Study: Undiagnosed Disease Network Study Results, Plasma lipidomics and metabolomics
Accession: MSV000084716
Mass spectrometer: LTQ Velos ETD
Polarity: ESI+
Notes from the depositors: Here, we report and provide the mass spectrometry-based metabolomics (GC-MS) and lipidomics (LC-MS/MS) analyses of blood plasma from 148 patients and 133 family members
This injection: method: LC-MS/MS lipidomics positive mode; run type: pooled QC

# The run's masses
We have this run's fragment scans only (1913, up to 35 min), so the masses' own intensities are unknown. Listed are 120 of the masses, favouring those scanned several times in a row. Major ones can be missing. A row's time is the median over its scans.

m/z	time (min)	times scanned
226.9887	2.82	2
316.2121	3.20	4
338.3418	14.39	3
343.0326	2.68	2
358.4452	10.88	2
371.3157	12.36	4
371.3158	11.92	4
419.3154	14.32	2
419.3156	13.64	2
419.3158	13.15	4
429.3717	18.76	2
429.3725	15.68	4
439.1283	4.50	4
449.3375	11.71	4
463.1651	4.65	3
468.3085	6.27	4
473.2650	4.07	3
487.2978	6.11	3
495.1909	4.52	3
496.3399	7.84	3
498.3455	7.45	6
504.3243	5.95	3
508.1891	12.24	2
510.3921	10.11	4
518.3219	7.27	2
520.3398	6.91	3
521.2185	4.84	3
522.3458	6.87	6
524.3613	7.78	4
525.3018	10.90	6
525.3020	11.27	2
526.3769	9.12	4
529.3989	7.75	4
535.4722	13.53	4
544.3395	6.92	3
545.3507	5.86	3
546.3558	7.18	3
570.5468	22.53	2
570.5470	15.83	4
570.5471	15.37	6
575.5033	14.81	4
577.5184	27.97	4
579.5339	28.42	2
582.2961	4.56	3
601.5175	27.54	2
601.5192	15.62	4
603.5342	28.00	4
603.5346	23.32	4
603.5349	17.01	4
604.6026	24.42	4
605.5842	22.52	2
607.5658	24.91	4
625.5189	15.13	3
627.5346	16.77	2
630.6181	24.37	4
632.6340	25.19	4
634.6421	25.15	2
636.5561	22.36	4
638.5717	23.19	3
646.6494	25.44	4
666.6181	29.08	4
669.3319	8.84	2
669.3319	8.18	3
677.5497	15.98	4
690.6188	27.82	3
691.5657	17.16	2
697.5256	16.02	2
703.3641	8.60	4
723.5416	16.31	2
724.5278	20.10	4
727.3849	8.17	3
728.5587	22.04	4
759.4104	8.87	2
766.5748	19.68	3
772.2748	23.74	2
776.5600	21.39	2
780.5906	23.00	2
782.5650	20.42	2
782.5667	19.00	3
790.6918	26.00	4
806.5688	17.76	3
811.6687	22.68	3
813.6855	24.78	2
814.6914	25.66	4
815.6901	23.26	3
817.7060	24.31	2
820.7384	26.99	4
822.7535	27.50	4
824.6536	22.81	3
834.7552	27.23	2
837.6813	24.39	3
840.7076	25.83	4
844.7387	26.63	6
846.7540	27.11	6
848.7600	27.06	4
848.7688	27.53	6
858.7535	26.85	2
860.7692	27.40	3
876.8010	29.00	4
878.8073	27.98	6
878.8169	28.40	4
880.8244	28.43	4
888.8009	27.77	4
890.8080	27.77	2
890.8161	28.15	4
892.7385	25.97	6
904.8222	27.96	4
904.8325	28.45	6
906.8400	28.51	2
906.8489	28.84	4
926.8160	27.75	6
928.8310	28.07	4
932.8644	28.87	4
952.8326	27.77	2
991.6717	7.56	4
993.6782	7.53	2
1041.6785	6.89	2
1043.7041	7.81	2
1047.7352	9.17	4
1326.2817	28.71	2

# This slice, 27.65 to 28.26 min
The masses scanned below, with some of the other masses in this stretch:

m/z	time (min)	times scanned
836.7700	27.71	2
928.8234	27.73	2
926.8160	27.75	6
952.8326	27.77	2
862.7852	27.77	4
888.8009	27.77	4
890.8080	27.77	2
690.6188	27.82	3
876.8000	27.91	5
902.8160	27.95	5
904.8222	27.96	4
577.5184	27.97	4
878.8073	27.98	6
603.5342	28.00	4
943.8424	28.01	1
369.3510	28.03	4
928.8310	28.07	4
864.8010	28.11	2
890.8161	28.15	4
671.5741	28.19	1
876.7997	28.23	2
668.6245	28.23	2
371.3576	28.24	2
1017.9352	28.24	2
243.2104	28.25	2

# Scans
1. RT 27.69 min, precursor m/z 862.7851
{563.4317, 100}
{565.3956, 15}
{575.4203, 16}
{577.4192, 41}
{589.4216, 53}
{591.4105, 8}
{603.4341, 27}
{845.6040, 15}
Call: Composition C54H104NO6+; not identified further. A better scan would help confirm this. Some main peaks are unassigned, so the spectrum may be mixed.

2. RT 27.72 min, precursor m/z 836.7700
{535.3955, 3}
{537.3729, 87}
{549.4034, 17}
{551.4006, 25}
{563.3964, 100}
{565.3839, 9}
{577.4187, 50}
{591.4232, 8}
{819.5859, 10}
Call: Composition C52H102NO6+; not identified further. A better scan would help confirm this. Some main peaks are unassigned, so the spectrum may be mixed.

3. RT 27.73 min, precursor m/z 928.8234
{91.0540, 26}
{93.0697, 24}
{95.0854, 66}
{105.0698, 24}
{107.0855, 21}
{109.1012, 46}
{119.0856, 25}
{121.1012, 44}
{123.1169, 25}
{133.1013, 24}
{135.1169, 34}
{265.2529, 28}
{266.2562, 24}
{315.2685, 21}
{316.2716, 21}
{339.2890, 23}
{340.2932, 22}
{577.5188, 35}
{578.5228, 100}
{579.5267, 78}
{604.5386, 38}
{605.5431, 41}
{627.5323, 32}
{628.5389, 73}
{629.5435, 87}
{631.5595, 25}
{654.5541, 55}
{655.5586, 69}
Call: Composition C59H108NO6+; not identified further. What was isolated is the M+2 isotope of that ion.

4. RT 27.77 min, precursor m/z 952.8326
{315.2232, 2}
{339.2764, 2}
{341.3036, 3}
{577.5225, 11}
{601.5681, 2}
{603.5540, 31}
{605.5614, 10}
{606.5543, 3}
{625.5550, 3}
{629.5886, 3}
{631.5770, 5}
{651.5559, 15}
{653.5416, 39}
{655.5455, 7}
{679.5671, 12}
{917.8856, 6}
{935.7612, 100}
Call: Composition C61H110NO6+; not identified further.

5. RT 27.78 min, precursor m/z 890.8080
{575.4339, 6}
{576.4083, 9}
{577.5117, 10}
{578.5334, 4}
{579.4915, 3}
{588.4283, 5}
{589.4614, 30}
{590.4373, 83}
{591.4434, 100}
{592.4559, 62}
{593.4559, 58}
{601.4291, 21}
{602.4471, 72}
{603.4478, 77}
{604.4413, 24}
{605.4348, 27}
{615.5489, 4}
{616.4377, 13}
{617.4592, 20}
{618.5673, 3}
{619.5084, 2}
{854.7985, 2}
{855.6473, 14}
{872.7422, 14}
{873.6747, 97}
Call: Ion formula probably C56H106NO6+. What was isolated is the M+2 isotope of that ion.

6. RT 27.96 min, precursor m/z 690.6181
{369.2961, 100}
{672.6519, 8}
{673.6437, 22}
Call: Ion formula probably C47H80NO2+. A better scan would help confirm this. Some main peaks are unassigned, so the spectrum may be mixed.

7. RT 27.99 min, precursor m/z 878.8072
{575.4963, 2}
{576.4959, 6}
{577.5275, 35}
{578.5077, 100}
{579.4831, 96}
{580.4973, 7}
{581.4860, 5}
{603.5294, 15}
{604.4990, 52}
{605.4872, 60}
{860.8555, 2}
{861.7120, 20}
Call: Ion formula probably C55H106NO6+. What was isolated is the M+2 isotope of that ion.

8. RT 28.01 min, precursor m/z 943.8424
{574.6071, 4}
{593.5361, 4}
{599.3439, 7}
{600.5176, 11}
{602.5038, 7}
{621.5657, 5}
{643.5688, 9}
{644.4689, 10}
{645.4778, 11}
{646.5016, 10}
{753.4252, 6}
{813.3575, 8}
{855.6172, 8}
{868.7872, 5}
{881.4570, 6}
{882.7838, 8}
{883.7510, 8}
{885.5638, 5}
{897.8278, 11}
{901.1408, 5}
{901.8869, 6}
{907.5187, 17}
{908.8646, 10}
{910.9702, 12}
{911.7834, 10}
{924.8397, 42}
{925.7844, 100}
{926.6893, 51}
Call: Ion formula probably C59H111N2O6+. Another ion of the same compound would help confirm this. Some main peaks are unassigned, so the spectrum may be mixed.

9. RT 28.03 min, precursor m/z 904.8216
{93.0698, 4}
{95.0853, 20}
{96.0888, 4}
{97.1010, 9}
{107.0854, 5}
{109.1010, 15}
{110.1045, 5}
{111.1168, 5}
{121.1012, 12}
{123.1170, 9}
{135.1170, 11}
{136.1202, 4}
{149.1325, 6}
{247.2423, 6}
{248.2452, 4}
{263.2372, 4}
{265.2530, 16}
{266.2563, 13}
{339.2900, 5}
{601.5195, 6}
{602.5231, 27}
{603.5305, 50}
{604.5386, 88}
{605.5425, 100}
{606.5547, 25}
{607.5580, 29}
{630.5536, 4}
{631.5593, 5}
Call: Ion formula probably C57H108NO6+. What was isolated is the M+2 isotope of that ion.

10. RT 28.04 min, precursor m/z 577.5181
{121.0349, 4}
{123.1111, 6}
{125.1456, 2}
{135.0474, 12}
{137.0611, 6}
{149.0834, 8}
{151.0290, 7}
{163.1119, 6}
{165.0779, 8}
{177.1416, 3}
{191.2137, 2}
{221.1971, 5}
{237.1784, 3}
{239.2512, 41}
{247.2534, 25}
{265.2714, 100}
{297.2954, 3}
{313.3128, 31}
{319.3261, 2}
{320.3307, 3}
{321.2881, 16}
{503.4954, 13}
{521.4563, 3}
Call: Composition C37H69O4+; not identified further. A better scan would help confirm this. Some main peaks are unassigned, so the spectrum may be mixed.

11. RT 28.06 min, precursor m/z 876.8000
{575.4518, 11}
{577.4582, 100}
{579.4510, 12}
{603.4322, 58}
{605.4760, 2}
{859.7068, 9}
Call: Ion formula probably C55H106NO6+. Some main peaks are unassigned, so the spectrum may be mixed.

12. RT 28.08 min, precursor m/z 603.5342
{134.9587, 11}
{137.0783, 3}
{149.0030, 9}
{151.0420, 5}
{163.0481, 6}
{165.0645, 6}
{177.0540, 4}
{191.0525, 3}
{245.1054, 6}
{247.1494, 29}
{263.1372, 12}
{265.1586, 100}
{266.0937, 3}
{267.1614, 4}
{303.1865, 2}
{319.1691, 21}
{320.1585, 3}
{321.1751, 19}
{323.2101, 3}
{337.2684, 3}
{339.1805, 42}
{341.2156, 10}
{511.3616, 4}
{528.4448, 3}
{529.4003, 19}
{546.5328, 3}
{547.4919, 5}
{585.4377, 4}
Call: Ion formula probably C39H71O4+.

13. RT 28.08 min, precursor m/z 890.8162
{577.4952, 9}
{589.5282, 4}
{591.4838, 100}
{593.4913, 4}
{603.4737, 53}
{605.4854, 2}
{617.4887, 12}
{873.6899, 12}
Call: Ion formula probably C56H108NO6+. A better scan would help confirm this.

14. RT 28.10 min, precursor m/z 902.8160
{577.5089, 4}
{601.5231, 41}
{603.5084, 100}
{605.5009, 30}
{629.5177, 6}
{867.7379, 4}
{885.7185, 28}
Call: Ion formula probably C57H108NO6+. Some main peaks are unassigned, so the spectrum may be mixed.

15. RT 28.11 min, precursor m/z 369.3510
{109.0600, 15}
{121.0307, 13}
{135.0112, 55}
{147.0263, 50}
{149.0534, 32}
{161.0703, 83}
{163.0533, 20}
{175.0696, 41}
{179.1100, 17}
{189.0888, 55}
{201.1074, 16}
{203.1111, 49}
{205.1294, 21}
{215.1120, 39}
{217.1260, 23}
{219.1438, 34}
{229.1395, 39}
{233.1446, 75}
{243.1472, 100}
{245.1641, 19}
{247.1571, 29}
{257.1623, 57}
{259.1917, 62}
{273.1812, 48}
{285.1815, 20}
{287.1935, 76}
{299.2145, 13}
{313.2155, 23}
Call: Composition C27H45+; not identified further. A better scan would help confirm this. Some main peaks are unassigned, so the spectrum may be mixed.

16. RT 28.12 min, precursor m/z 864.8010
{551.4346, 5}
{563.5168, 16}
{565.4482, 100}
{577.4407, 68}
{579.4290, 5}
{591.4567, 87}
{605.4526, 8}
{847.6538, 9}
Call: Ion formula probably C54H106NO6+. Some main peaks are unassigned, so the spectrum may be mixed.

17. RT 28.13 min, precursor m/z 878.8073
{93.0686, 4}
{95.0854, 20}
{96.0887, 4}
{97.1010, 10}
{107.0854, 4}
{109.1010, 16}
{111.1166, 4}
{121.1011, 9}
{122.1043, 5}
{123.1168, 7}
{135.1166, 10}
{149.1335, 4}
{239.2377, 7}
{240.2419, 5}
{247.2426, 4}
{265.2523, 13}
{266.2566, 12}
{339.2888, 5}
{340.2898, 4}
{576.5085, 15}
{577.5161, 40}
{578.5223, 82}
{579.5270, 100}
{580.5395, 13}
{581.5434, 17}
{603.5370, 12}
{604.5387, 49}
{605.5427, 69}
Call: Ion formula probably C55H106NO6+. What was isolated is the M+2 isotope of that ion.

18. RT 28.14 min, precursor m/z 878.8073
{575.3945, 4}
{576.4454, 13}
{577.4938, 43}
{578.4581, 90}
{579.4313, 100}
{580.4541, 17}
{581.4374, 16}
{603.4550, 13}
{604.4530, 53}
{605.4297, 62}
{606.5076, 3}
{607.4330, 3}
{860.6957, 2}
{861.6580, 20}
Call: Ion formula probably C55H106NO6+. What was isolated is the M+2 isotope of that ion.

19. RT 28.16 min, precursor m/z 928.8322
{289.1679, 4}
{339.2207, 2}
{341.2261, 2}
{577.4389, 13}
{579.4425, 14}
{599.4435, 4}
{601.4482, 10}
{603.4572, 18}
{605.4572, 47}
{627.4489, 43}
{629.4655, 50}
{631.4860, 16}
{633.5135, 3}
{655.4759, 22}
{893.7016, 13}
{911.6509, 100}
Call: Ion formula probably C59H110NO6+. Some main peaks are unassigned, so the spectrum may be mixed.

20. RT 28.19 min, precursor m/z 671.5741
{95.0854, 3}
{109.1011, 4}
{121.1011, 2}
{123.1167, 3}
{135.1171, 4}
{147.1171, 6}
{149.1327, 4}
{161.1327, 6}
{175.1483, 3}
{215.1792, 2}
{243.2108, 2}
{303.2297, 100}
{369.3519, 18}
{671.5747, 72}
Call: Tentatively the lipid CE 18:2 (C45H76O2, [M+Na]+).
Peak assignments: 135.1171 = C10H15+; 147.1171 = C11H15+; 161.1327 = C12H17+; 303.2297 = C18H32NaO2+; 369.3519 = C27H45+; 671.5747 = C45H76NaO2+ (precursor)

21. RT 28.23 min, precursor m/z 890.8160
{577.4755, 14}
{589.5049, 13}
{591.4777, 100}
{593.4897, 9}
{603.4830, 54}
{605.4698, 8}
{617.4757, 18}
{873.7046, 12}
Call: Composition C56H108NO6+; not identified further. A better scan would help confirm this. Some main peaks are unassigned, so the spectrum may be mixed.

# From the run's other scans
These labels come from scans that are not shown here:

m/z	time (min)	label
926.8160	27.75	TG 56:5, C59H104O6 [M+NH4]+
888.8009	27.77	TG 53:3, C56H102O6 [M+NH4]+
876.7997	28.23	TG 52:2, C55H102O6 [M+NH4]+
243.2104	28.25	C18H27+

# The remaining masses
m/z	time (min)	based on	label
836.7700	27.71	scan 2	probably C52H102NO6+ (the spectrum may be mixed)
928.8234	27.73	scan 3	perhaps an isotope peak of C59H108NO6+
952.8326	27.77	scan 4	probably C61H110NO6+
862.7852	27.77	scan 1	probably C54H104NO6+ (the spectrum may be mixed)
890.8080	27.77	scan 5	perhaps an isotope peak of C56H106NO6+
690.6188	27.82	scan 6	tentatively C47H80NO2+ (the spectrum may be mixed)
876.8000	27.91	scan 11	tentatively C55H106NO6+ (the spectrum may be mixed)
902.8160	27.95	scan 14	tentatively C57H108NO6+ (the spectrum may be mixed)
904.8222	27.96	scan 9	perhaps an isotope peak of C57H108NO6+
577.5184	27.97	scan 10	probably C37H69O4+ (the spectrum may be mixed)
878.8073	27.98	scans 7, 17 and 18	perhaps an isotope peak of C55H106NO6+
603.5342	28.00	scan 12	tentatively C39H71O4+
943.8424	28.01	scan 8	tentatively C59H111N2O6+ (the spectrum may be mixed)
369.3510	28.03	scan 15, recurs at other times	probably C27H45+ (the spectrum may be mixed) (perhaps background, or a peak's tail)
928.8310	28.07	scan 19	tentatively C59H110NO6+ (the spectrum may be mixed)
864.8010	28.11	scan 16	tentatively C54H106NO6+ (the spectrum may be mixed)
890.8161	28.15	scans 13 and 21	tentatively C56H108NO6+
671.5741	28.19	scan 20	tentatively CE 18:2, C45H76O2 [M+Na]+
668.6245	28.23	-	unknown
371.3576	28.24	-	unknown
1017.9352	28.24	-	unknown